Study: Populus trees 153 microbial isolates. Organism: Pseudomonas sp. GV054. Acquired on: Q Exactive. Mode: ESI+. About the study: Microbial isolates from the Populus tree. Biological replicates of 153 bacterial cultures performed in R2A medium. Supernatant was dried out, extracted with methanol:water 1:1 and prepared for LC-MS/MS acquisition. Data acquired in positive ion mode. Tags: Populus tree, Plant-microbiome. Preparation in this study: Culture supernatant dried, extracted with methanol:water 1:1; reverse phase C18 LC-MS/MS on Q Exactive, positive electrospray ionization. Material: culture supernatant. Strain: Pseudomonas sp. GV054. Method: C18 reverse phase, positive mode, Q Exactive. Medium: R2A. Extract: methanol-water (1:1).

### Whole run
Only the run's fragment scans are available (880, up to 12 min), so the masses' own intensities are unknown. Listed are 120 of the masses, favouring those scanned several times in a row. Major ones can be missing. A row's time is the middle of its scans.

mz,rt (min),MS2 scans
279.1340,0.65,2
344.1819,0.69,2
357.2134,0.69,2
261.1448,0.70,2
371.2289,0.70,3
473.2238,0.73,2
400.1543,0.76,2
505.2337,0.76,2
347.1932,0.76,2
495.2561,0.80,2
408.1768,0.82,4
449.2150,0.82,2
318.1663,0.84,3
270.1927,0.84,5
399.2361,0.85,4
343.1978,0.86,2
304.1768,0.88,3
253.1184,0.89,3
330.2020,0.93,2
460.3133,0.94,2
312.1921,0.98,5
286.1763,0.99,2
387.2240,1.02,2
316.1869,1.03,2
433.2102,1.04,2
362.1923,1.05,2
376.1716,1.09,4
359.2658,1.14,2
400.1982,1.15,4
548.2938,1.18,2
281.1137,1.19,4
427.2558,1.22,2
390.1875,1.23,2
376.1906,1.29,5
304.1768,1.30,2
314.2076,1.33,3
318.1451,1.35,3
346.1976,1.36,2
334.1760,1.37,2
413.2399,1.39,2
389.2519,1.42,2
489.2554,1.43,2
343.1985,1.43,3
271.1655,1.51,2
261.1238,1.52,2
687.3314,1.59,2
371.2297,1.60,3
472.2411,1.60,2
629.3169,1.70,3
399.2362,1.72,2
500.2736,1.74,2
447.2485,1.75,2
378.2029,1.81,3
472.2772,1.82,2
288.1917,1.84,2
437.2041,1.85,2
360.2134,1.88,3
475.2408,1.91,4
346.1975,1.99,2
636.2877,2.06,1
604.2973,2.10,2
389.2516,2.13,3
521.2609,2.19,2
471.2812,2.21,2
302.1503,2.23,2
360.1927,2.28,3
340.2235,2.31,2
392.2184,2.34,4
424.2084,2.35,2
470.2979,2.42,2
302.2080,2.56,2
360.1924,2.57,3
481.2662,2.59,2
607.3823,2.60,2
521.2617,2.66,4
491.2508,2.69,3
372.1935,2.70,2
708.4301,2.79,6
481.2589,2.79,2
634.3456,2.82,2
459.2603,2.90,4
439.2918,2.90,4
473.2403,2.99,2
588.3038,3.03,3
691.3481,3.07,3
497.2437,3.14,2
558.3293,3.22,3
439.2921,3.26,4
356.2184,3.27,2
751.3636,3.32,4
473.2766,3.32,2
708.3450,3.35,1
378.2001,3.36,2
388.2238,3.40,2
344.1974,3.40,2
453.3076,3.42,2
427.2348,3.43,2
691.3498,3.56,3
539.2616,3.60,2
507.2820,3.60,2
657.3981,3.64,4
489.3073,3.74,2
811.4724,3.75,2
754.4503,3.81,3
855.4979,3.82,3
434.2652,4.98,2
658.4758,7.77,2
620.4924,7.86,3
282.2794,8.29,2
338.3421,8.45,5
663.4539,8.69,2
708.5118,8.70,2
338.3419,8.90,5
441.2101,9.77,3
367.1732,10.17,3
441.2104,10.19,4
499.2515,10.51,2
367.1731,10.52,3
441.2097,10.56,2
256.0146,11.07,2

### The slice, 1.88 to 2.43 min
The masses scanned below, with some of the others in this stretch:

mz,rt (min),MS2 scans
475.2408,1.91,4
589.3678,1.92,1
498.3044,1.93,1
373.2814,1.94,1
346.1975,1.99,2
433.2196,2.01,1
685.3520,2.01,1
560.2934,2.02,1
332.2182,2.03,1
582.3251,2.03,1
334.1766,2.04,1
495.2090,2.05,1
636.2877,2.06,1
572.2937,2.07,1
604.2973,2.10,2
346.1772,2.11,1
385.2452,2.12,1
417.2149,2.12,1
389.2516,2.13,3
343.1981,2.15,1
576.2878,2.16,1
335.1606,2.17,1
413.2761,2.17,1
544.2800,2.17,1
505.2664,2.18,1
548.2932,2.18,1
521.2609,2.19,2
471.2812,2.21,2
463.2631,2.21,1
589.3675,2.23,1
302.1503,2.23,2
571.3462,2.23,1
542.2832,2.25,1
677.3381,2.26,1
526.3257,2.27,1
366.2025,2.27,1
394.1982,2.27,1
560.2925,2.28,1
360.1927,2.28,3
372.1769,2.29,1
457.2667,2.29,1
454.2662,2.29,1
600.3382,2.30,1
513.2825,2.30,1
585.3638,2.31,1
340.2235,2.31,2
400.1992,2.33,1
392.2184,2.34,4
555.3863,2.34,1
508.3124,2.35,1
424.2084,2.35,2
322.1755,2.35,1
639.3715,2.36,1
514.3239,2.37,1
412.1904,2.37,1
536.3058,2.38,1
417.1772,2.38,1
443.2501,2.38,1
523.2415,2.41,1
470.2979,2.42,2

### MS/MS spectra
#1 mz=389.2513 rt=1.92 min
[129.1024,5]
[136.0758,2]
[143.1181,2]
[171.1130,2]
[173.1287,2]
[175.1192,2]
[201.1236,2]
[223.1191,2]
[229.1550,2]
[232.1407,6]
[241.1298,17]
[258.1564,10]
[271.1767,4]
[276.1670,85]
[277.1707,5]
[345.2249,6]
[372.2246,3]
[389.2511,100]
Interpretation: Ion C16H33N6O5+, likely [M+H]+ of C16H32N6O5; structure open.
Assigned peaks: m/z 232.1407 C8H18N5O3+; m/z 241.1298 C10H17N4O3+; m/z 258.1564 C10H20N5O3+; m/z 271.1767 C12H23N4O3+; m/z 276.1670 C10H22N5O4+; m/z 345.2249 C14H29N6O4+ loss of C2H4O; m/z 389.2511 C16H33N6O5+ (precursor)

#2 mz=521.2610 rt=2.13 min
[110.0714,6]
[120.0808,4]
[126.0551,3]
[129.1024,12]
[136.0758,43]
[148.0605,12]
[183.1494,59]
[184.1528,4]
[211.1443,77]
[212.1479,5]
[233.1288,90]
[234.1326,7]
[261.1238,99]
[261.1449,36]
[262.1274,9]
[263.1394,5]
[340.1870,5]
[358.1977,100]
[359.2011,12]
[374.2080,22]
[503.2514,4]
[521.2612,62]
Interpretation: Ion C25H37N4O8+, likely [M+H]+ of C25H36N4O8; structure open. Class: Polypeptides.
Assigned peaks: m/z 110.0714 C5H8N3+; m/z 136.0758 C8H10NO+; m/z 148.0605 C5H10NO4+; m/z 183.1494 C10H19N2O+; m/z 211.1443 C11H19N2O2+; m/z 233.1288 C13H17N2O2+; m/z 261.1238 C14H17N2O3+; m/z 261.1449 C11H21N2O5+; m/z 263.1394 C14H19N2O3+; m/z 340.1870 C16H26N3O5+; m/z 358.1977 C16H28N3O6+; m/z 374.2080 C20H28N3O4+; m/z 521.2612 C25H37N4O8+ (precursor)

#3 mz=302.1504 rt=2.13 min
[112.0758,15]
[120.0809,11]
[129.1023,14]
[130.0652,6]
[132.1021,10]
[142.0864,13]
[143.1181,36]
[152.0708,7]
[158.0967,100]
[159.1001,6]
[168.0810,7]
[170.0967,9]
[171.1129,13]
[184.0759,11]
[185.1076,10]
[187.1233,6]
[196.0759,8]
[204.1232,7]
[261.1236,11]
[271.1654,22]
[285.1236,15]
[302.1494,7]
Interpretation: Ion C16H20N3O3+, likely [M+H]+ of C16H19N3O3; structure open.
Chance of each structure for C16H19N3O3 [M+H]+: 0.16 CC(NC(=O)C1Cc2c([nH]c3ccccc23)C(C)N1)C(=O)O (in silico); 0.84 not listed
Assigned peaks: m/z 112.0758 C6H10NO+; m/z 130.0652 C9H8N+; m/z 132.1021 C6H14NO2+; m/z 142.0864 C7H12NO2+; m/z 143.1181 C7H15N2O+; m/z 152.0708 C8H10NO2+; m/z 158.0967 C11H12N+; m/z 168.0810 C12H10N+; m/z 170.0967 C12H12N+; m/z 171.1129 C8H15N2O2+; m/z 184.0759 C12H10NO+; m/z 185.1076 C12H13N2+; m/z 187.1233 C12H15N2+; m/z 196.0759 C13H10NO+; m/z 261.1236 C14H17N2O3+ loss of C2H3N; m/z 285.1236 C16H17N2O3+ loss of NH3; m/z 302.1494 C16H20N3O3+ (precursor)

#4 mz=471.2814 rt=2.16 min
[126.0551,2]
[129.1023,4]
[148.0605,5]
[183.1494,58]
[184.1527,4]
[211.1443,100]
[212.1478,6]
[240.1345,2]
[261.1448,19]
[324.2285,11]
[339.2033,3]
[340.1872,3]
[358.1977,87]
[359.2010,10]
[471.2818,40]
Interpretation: Ion C22H39N4O7+, likely [M+H]+ of C22H38N4O7; structure open.
Assigned peaks: m/z 148.0605 C5H10NO4+; m/z 183.1494 C10H19N2O+; m/z 211.1443 C11H19N2O2+; m/z 261.1448 C11H21N2O5+; m/z 324.2285 C17H30N3O3+; m/z 358.1977 C16H28N3O6+; m/z 471.2818 C22H39N4O7+ (precursor)

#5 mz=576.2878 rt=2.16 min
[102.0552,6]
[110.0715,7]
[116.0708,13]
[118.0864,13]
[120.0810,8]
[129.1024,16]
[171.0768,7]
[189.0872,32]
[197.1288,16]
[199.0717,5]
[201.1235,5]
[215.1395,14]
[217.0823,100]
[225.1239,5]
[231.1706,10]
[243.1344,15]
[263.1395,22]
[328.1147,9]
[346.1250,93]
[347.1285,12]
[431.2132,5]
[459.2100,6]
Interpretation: Ion C24H42N5O11+, likely [M+H]+ of C24H41N5O11; structure open.
Assigned peaks: m/z 102.0552 C4H8NO2+; m/z 110.0715 C5H8N3+; m/z 116.0708 C5H10NO2+; m/z 118.0864 C5H12NO2+; m/z 171.0768 C7H11N2O3+; m/z 189.0872 C7H13N2O4+; m/z 197.1288 C10H17N2O2+; m/z 199.0717 C8H11N2O4+; m/z 201.1235 C9H17N2O3+; m/z 215.1395 C10H19N2O3+; m/z 217.0823 C8H13N2O5+; m/z 225.1239 C11H17N2O3+; m/z 231.1706 C11H23N2O3+; m/z 243.1344 C11H19N2O4+; m/z 263.1395 C14H19N2O3+; m/z 328.1147 C13H18N3O7+; m/z 346.1250 C13H20N3O8+; m/z 431.2132 C18H31N4O8+; m/z 459.2100 C19H31N4O9+

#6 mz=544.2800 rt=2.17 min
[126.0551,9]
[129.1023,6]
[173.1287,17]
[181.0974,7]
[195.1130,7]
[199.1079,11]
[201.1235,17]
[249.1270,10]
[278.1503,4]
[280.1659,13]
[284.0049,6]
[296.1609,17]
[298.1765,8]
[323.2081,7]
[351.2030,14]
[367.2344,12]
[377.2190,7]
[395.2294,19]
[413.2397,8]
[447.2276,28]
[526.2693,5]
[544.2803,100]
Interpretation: Ion C24H42N5O7S+, likely [M+H]+ of C24H41N5O7S; structure open.
Chance of each structure for C24H41N5O7S [M+H]+: 0.17 CSCCC(NC(=O)C(NC(=O)C(NC(=O)C1CCCN1C(=O)C1CCCN1)C(C)O)C(C)C)C(=O)O (in silico); 0.83 not listed
Assigned peaks: m/z 126.0551 C6H8NO2+; m/z 173.1287 C8H17N2O2+; m/z 181.0974 C9H13N2O2+; m/z 195.1130 C10H15N2O2+; m/z 199.1079 C9H15N2O3+; m/z 201.1235 C9H17N2O3+; m/z 278.1503 C14H20N3O3+; m/z 280.1659 C14H22N3O3+; m/z 296.1609 C14H22N3O4+; m/z 298.1765 C14H24N3O4+; m/z 351.2030 C17H27N4O4+; m/z 367.2344 C18H31N4O4+; m/z 377.2190 C19H29N4O4+; m/z 395.2294 C19H31N4O5+; m/z 413.2397 C19H33N4O6+; m/z 447.2276 C19H35N4O6S+ loss of C5H7NO; m/z 526.2693 C24H40N5O6S+ loss of H2O; m/z 544.2803 C24H42N5O7S+ (precursor)

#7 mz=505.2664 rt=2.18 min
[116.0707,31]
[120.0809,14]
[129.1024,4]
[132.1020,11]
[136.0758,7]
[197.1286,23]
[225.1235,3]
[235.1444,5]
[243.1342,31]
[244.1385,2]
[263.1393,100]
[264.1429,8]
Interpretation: The ion is C25H37N4O7+.
Assigned peaks: m/z 116.0707 C5H10NO2+; m/z 132.1020 C6H14NO2+; m/z 136.0758 C8H10NO+; m/z 197.1286 C10H17N2O2+; m/z 235.1444 C13H19N2O2+; m/z 243.1342 C11H19N2O4+; m/z 263.1393 C14H19N2O3+

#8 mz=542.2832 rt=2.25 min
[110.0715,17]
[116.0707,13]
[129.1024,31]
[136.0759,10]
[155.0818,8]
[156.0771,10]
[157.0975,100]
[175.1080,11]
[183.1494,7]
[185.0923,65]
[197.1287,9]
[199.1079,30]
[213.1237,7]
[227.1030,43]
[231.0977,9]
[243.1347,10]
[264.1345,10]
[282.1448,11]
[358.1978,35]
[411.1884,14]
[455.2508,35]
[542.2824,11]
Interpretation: Ion C24H40N5O9+, likely [M+H]+ of C24H39N5O9; structure open. A better scan would help confirm this.
Chance of each structure for C24H39N5O9 [M+H]+: 0.09 CC(C)CC(NC(=O)C(CCC(=O)O)NC(=O)C1CCCN1C(=O)C1CCCN1C(=O)C(N)CO)C(=O)O (in silico); 0.06 CCC(C)C(NC(=O)C(CCC(=O)O)NC(=O)C1CCCN1C(=O)C1CCCN1C(=O)C(N)CO)C(=O)O (in silico); 0.85 not listed
Assigned peaks: m/z 110.0715 C5H8N3+; m/z 116.0707 C5H10NO2+; m/z 136.0759 C8H10NO+; m/z 155.0818 C7H11N2O2+; m/z 156.0771 C6H10N3O2+; m/z 157.0975 C7H13N2O2+; m/z 175.1080 C7H15N2O3+; m/z 183.1494 C10H19N2O+; m/z 185.0923 C8H13N2O3+; m/z 197.1287 C10H17N2O2+; m/z 199.1079 C9H15N2O3+; m/z 213.1237 C10H17N2O3+; m/z 227.1030 C10H15N2O4+; m/z 231.0977 C9H15N2O5+; m/z 243.1347 C11H19N2O4+; m/z 264.1345 C13H18N3O3+; m/z 282.1448 C13H20N3O4+; m/z 358.1978 C16H28N3O6+; m/z 411.1884 C18H27N4O7+; m/z 455.2508 C21H35N4O7+ loss of C3H5NO2; m/z 542.2824 C24H40N5O9+ (precursor)

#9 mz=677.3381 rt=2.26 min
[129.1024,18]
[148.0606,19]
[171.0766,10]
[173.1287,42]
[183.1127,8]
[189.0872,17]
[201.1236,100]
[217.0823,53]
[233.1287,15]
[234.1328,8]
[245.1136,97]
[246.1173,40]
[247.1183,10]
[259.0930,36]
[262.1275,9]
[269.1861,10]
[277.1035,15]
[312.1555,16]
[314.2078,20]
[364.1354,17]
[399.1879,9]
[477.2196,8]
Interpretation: Ion C28H49N6O13+, likely [M+H]+ of C28H48N6O13; structure open.
Assigned peaks: m/z 148.0606 C5H10NO4+; m/z 171.0766 C7H11N2O3+; m/z 173.1287 C8H17N2O2+; m/z 183.1127 C9H15N2O2+; m/z 189.0872 C7H13N2O4+; m/z 201.1236 C9H17N2O3+; m/z 217.0823 C8H13N2O5+; m/z 233.1287 C13H17N2O2+; m/z 245.1136 C10H17N2O5+; m/z 259.0930 C10H15N2O6+; m/z 269.1861 C14H25N2O3+; m/z 277.1035 C10H17N2O7+; m/z 312.1555 C14H22N3O5+; m/z 314.2078 C15H28N3O4+; m/z 364.1354 C13H22N3O9+; m/z 477.2196 C19H33N4O10+

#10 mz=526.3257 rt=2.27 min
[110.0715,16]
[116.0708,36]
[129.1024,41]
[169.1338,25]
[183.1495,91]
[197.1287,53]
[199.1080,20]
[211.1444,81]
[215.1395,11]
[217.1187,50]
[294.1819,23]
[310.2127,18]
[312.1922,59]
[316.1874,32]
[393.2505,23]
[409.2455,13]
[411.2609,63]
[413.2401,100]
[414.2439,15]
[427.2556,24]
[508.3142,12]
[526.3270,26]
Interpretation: Ion C25H44N5O7+, likely [M+H]+ of C25H43N5O7; structure open.
Assigned peaks: m/z 110.0715 C5H8N3+; m/z 116.0708 C5H10NO2+; m/z 169.1338 C9H17N2O+; m/z 183.1495 C10H19N2O+; m/z 197.1287 C10H17N2O2+; m/z 199.1080 C9H15N2O3+; m/z 211.1444 C11H19N2O2+; m/z 215.1395 C10H19N2O3+; m/z 217.1187 C9H17N2O4+; m/z 294.1819 C15H24N3O3+; m/z 310.2127 C16H28N3O3+; m/z 312.1922 C15H26N3O4+; m/z 316.1874 C14H26N3O5+; m/z 393.2505 C20H33N4O4+; m/z 409.2455 C20H33N4O5+; m/z 411.2609 C20H35N4O5+; m/z 413.2401 C19H33N4O6+; m/z 427.2556 C20H35N4O6+ loss of C5H9NO; m/z 508.3142 C25H42N5O6+ loss of H2O; m/z 526.3270 C25H44N5O7+ (precursor)

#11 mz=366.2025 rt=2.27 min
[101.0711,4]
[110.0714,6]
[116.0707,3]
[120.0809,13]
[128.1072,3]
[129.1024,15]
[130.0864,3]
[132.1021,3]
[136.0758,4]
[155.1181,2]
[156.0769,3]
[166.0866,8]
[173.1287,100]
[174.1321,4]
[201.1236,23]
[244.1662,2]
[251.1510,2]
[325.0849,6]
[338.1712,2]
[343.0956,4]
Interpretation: Tentatively Thr-Val-Phe, CC(C)C(NC(=O)C(N)C(C)O)C(=O)NC(Cc1ccccc1)C(=O)O or a related isomer (C18H27N3O5, [M+H]+). Class: Polypeptides.
Chance of each structure for C18H27N3O5 [M+H]+: 0.31 Thr-Val-Phe, CC(C)C(NC(=O)C(N)C(C)O)C(=O)NC(Cc1ccccc1)C(=O)O; 0.69 not listed
Assigned peaks: m/z 101.0711 C4H9N2O+; m/z 110.0714 C5H8N3+; m/z 136.0758 C8H10NO+; m/z 166.0866 C9H12NO2+; m/z 173.1287 C8H17N2O2+; m/z 201.1236 C9H17N2O3+

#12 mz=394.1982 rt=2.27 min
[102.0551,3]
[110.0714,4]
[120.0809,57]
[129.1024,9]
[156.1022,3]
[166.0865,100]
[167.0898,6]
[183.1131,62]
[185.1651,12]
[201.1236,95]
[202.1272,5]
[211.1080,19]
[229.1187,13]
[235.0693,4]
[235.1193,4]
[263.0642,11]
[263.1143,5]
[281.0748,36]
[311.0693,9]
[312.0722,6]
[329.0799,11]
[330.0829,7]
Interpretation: Ion C19H28N3O6+, likely [M+H]+ of C19H27N3O6; structure open. Class: Polypeptides.
Chance of each structure for C19H27N3O6 [M+H]+: 0.11 Glu-Val-Phe, CC(C)C(NC(=O)C(N)CCC(=O)O)C(=O)NC(Cc1ccccc1)C(=O)O; 0.89 not listed
Assigned peaks: m/z 166.0865 C9H12NO2+; m/z 183.1131 C9H15N2O2+; m/z 185.1651 C10H21N2O+; m/z 201.1236 C9H17N2O3+; m/z 211.1080 C10H15N2O3+; m/z 229.1187 C10H17N2O4+

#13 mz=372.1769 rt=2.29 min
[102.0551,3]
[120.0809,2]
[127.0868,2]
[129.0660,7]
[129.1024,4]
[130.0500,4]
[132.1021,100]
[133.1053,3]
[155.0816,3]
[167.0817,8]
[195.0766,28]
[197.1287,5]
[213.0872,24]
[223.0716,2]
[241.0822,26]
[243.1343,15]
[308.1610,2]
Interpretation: Ion C16H26N3O7+, likely [M+H]+ of C16H25N3O7; structure open.
Chance of each structure: 0.05 Glu-Glu-Ile, CCC(C)C(NC(=O)C(CCC(=O)O)NC(=O)C(N)CCC(=O)O)C(=O)O as [M+H-H2O]+; 0.04 Glu-Glu-Leu, CC(C)CC(NC(=O)C(CCC(=O)O)NC(=O)C(N)CCC(=O)O)C(=O)O as [M+H-H2O]+; 0.04 CCC(C)C(NC(=O)C(CCC(=O)O)NC(=O)C1CCC(=O)N1)C(=O)O as [M+H]+ (in silico); 0.87 not listed
Assigned peaks: m/z 129.0660 C5H9N2O2+; m/z 130.0500 C5H8NO3+; m/z 132.1021 C6H14NO2+; m/z 167.0817 C8H11N2O2+; m/z 195.0766 C9H11N2O3+; m/z 197.1287 C10H17N2O2+; m/z 213.0872 C9H13N2O4+; m/z 241.0822 C10H13N2O5+; m/z 243.1343 C11H19N2O4+

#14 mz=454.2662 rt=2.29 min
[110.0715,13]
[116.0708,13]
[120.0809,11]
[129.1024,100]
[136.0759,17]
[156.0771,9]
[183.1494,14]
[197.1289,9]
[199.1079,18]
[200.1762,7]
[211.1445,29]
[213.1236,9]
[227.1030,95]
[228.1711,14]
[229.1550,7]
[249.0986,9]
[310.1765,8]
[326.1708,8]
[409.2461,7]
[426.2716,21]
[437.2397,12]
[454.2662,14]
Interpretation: Ion C21H36N5O6+, likely [M+H]+ of C21H35N5O6; structure open.
Chance of each structure for C21H35N5O6 [M+H]+: 0.08 CC(C)C1NC(=O)C(CCCCN)NC(=O)C(CCC(=O)O)NC(=O)C2CCCN2C1=O (in silico); 0.05 CC(C)C1NC(=O)C(CCC(=O)O)NC(=O)C2CCCN2C(=O)C(CCCCN)NC1=O (in silico); 0.87 not listed
Assigned peaks: m/z 110.0715 C5H8N3+; m/z 116.0708 C5H10NO2+; m/z 136.0759 C8H10NO+; m/z 156.0771 C6H10N3O2+; m/z 183.1494 C10H19N2O+; m/z 197.1289 C10H17N2O2+; m/z 199.1079 C9H15N2O3+; m/z 200.1762 C10H22N3O+; m/z 211.1445 C11H19N2O2+; m/z 213.1236 C10H17N2O3+; m/z 227.1030 C10H15N2O4+; m/z 228.1711 C11H22N3O2+; m/z 229.1550 C11H21N2O3+; m/z 249.0986 C11H13N4O3+; m/z 310.1765 C15H24N3O4+; m/z 326.1708 C15H24N3O5+; m/z 409.2461 C20H33N4O5+ loss of CH3NO; m/z 426.2716 C20H36N5O5+ loss of CO; m/z 437.2397 C21H33N4O6+ loss of NH3; m/z 454.2662 C21H36N5O6+ (precursor)

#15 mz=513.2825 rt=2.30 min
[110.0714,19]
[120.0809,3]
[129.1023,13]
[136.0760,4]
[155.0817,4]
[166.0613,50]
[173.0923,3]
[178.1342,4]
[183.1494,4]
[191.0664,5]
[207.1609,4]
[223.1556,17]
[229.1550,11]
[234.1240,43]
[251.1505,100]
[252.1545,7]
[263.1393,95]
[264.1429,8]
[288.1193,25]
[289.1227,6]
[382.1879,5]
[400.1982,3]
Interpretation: Ion C26H37N6O5+, likely [M+H]+ of C26H36N6O5; structure open.
Chance of each structure for C26H36N6O5 [M+H]+: 0.11 Angiotensin I/II (5-8), CCC(C)C(N)C(=O)NC(Cc1cnc[nH]1)C(=O)N1CCCC1C(=O)NC(Cc1ccccc1)C(=O)O; 0.03 CC(C)CC(N)C(=O)NC(Cc1cnc[nH]1)C(=O)N1CCCC1C(=O)NC(Cc1ccccc1)C(=O)O (in silico); 0.86 not listed
Assigned peaks: m/z 110.0714 C5H8N3+; m/z 166.0613 C7H8N3O2+; m/z 178.1342 C10H16N3+; m/z 183.1494 C10H19N2O+; m/z 191.0664 C6H11N2O5+; m/z 207.1609 C11H19N4+; m/z 223.1556 C11H19N4O+; m/z 229.1550 C11H21N2O3+; m/z 234.1240 C12H16N3O2+; m/z 251.1505 C12H19N4O2+; m/z 263.1393 C14H19N2O3+; m/z 382.1879 C20H24N5O3+

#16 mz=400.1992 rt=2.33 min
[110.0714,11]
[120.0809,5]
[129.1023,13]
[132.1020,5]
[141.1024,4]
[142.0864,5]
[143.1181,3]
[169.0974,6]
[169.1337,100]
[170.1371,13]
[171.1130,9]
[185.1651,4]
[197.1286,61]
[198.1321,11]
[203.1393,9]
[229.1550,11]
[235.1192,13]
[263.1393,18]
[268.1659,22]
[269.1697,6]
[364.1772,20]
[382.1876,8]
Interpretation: Ion formula probably C20H26N5O4+.
Assigned peaks: m/z 110.0714 C5H8N3+; m/z 132.1020 C6H14NO2+; m/z 142.0864 C7H12NO2+; m/z 169.0974 C8H13N2O2+; m/z 169.1337 C9H17N2O+; m/z 171.1130 C8H15N2O2+; m/z 185.1651 C10H21N2O+; m/z 197.1286 C10H17N2O2+; m/z 203.1393 C9H19N2O3+; m/z 229.1550 C11H21N2O3+; m/z 235.1192 C11H15N4O2+; m/z 263.1393 C14H19N2O3+; m/z 268.1659 C13H22N3O3+; m/z 364.1772 C20H22N5O2+ loss of 2 H2O; m/z 382.1876 C20H24N5O3+ loss of H2O

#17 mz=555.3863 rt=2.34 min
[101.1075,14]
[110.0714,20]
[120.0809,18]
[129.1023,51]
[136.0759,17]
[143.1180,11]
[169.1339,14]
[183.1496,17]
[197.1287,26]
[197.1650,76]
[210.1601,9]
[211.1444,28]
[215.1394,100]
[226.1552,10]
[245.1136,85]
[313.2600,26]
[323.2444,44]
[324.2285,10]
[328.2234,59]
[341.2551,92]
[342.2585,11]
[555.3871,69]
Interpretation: Ion C27H51N6O6+, likely [M+H]+ of C27H50N6O6; structure open.
Assigned peaks: m/z 101.1075 C5H13N2+; m/z 110.0714 C5H8N3+; m/z 136.0759 C8H10NO+; m/z 143.1180 C7H15N2O+; m/z 169.1339 C9H17N2O+; m/z 183.1496 C10H19N2O+; m/z 197.1287 C10H17N2O2+; m/z 197.1650 C11H21N2O+; m/z 210.1601 C11H20N3O+; m/z 211.1444 C11H19N2O2+; m/z 215.1394 C10H19N2O3+; m/z 226.1552 C11H20N3O2+; m/z 245.1136 C10H17N2O5+; m/z 313.2600 C16H33N4O2+; m/z 324.2285 C17H30N3O3+; m/z 328.2234 C16H30N3O4+; m/z 341.2551 C17H33N4O3+; m/z 555.3871 C27H51N6O6+ (precursor)

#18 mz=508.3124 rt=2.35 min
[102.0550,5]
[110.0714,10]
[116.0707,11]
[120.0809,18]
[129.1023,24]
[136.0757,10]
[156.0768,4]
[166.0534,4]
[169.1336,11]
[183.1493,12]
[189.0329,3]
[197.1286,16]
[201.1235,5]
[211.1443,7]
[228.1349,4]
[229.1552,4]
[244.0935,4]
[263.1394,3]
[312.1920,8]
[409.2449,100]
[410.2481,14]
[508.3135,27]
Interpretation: Ion C25H42N5O6+, likely [M+H]+ of C25H41N5O6; structure open.
Assigned peaks: m/z 102.0550 C4H8NO2+; m/z 110.0714 C5H8N3+; m/z 116.0707 C5H10NO2+; m/z 136.0757 C8H10NO+; m/z 169.1336 C9H17N2O+; m/z 183.1493 C10H19N2O+; m/z 197.1286 C10H17N2O2+; m/z 201.1235 C9H17N2O3+; m/z 211.1443 C11H19N2O2+; m/z 229.1552 C11H21N2O3+; m/z 244.0935 C9H14N3O5+; m/z 312.1920 C15H26N3O4+; m/z 409.2449 C20H33N4O5+ loss of C5H9NO; m/z 508.3135 C25H42N5O6+ (precursor)

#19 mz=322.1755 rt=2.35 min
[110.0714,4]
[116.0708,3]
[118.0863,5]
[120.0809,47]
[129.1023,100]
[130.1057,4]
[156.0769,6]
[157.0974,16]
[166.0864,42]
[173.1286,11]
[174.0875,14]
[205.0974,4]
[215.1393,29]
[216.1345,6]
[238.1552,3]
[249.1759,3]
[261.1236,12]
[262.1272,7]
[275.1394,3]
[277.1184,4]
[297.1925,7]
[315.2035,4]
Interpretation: Ion C16H24N3O4+, likely [M+H]+ of C16H23N3O4; structure open.
Assigned peaks: m/z 110.0714 C5H8N3+; m/z 118.0863 C5H12NO2+; m/z 156.0769 C6H10N3O2+; m/z 157.0974 C7H13N2O2+; m/z 166.0864 C9H12NO2+; m/z 173.1286 C8H17N2O2+; m/z 174.0875 C6H12N3O3+; m/z 215.1393 C10H19N2O3+; m/z 216.1345 C9H18N3O3+; m/z 261.1236 C14H17N2O3+ loss of C2H7NO

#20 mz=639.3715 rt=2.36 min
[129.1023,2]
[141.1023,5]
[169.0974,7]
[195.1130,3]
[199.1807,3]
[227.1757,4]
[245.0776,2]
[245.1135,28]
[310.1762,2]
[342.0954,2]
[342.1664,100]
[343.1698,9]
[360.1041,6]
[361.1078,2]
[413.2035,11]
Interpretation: Ion C30H51N6O9+, likely [M+H]+ of C30H50N6O9; structure open.
Assigned peaks: m/z 141.1023 C7H13N2O+; m/z 169.0974 C8H13N2O2+; m/z 227.1757 C12H23N2O2+; m/z 245.1135 C10H17N2O5+; m/z 342.1664 C15H24N3O6+; m/z 360.1041 C13H18N3O9+; m/z 413.2035 C18H29N4O7+

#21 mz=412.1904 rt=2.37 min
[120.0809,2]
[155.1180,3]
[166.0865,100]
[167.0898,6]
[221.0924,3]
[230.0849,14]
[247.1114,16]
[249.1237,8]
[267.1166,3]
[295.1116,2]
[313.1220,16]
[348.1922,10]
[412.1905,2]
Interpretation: Ion C19H30N3O5S+, likely [M+H]+ of C19H29N3O5S; structure open.
Chance of each structure for C19H29N3O5S [M+H]+: 0.10 CC(C)C(N)C(=O)NC(CCS(C)=O)C(=O)NC(Cc1ccccc1)C(=O)O (in silico); 0.90 not listed
Assigned peaks: m/z 166.0865 C9H12NO2+; m/z 230.0849 C10H16NO3S+; m/z 249.1237 C13H17N2O3+; m/z 313.1220 C14H21N2O4S+ loss of C5H9NO; m/z 348.1922 C18H26N3O4+ loss of CH4OS; m/z 412.1905 C19H30N3O5S+ (precursor)

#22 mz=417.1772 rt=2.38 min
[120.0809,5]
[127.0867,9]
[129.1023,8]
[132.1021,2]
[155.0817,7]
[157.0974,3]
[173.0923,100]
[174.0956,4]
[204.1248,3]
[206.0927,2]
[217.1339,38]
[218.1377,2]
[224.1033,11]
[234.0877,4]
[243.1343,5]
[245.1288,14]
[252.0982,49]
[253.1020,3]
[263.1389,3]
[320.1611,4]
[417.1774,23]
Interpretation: Ion formula probably C20H25N4O6+.
Assigned peaks: m/z 127.0867 C6H11N2O+; m/z 155.0817 C7H11N2O2+; m/z 173.0923 C7H13N2O3+; m/z 217.1339 C13H17N2O+; m/z 224.1033 C10H14N3O3+; m/z 243.1343 C11H19N2O4+; m/z 245.1288 C14H17N2O2+; m/z 252.0982 C11H14N3O4+; m/z 417.1774 C20H25N4O6+ (precursor)

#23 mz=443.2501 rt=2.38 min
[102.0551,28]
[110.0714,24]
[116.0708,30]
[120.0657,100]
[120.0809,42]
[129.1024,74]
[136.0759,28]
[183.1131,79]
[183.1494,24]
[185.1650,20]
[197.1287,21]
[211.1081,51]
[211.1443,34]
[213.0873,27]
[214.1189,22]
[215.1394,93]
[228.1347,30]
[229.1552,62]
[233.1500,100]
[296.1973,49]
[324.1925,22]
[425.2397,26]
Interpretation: Ion C20H35N4O7+, likely [M+H]+ of C20H34N4O7; structure open.
Assigned peaks: m/z 102.0551 C4H8NO2+; m/z 110.0714 C5H8N3+; m/z 116.0708 C5H10NO2+; m/z 136.0759 C8H10NO+; m/z 183.1131 C9H15N2O2+; m/z 183.1494 C10H19N2O+; m/z 185.1650 C10H21N2O+; m/z 197.1287 C10H17N2O2+; m/z 211.1081 C10H15N2O3+; m/z 211.1443 C11H19N2O2+; m/z 213.0873 C9H13N2O4+; m/z 214.1189 C9H16N3O3+; m/z 215.1394 C10H19N2O3+; m/z 228.1347 C10H18N3O3+; m/z 229.1552 C11H21N2O3+; m/z 233.1500 C10H21N2O4+; m/z 296.1973 C15H26N3O3+; m/z 324.1925 C16H26N3O4+; m/z 425.2397 C20H33N4O6+ loss of H2O

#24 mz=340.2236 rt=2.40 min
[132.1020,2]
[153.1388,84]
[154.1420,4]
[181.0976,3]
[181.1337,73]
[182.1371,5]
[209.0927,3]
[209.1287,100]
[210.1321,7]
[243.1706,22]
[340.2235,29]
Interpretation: Ion C17H30N3O4+, likely [M+H]+ of C17H29N3O4; structure open.
Assigned peaks: m/z 153.1388 C9H17N2+; m/z 181.1337 C10H17N2O+; m/z 209.1287 C11H17N2O2+; m/z 243.1706 C12H23N2O3+ loss of C5H7NO; m/z 340.2235 C17H30N3O4+ (precursor)

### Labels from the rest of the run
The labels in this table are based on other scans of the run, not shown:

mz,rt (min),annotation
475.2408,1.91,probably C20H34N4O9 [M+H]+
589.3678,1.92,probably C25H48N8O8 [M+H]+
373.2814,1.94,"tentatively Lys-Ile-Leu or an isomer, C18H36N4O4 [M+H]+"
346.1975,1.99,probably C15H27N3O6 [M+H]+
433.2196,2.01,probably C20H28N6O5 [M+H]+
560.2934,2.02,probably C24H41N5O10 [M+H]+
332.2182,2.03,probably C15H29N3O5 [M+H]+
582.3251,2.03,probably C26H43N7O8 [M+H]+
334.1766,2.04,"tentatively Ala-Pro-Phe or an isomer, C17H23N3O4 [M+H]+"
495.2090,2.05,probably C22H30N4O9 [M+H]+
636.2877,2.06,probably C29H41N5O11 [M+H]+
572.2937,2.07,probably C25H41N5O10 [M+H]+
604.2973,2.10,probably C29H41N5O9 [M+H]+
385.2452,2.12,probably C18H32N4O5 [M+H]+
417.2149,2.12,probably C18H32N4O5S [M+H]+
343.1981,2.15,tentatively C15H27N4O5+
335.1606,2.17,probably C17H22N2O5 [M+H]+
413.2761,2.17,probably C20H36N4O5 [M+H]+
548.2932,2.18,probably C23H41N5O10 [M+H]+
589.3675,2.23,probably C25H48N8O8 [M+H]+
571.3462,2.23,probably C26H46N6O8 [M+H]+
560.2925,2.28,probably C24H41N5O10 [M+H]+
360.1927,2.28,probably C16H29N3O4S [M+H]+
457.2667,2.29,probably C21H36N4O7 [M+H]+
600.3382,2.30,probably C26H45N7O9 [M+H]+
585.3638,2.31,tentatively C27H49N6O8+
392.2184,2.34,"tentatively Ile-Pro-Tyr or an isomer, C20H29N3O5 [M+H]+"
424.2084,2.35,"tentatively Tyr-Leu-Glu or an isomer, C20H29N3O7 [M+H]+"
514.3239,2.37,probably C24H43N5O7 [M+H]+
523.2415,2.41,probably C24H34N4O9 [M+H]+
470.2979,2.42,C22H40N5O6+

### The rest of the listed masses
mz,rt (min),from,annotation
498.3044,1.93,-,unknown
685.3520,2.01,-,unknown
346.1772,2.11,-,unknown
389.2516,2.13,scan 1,probably C16H32N6O5 [M+H]+
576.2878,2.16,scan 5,probably C24H41N5O11 [M+H]+
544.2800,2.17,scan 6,probably C24H41N5O7S [M+H]+
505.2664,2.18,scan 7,C25H37N4O7+
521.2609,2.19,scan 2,probably C25H36N4O8 [M+H]+
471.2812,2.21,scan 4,probably C22H38N4O7 [M+H]+
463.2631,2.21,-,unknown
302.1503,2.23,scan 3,probably C16H19N3O3 [M+H]+
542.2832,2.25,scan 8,probably C24H39N5O9 [M+H]+
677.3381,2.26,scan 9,probably C28H48N6O13 [M+H]+
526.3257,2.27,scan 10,probably C25H43N5O7 [M+H]+
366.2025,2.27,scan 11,"tentatively Thr-Val-Phe or an isomer, C18H27N3O5 [M+H]+"
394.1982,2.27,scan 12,probably C19H27N3O6 [M+H]+
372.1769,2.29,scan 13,probably C16H25N3O7 [M+H]+
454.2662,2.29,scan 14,probably C21H35N5O6 [M+H]+
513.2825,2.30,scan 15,probably C26H36N6O5 [M+H]+
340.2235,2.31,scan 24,probably C17H29N3O4 [M+H]+
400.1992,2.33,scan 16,tentatively C20H26N5O4+
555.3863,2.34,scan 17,probably C27H50N6O6 [M+H]+
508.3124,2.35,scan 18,probably C25H41N5O6 [M+H]+
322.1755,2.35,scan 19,probably C16H23N3O4 [M+H]+
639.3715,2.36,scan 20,probably C30H50N6O9 [M+H]+
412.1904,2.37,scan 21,probably C19H29N3O5S [M+H]+
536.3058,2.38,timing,probably [M+Na]+ of the molecule that gives 514.3239 (C24H43N5O7)
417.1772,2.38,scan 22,tentatively C20H25N4O6+
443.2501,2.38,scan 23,probably C20H34N4O7 [M+H]+

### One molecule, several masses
- At 2.37 min, 2 masses probably come from one molecule, C24H43N5O7: 514.3239 [M+H]+ and 536.3058 [M+Na]+.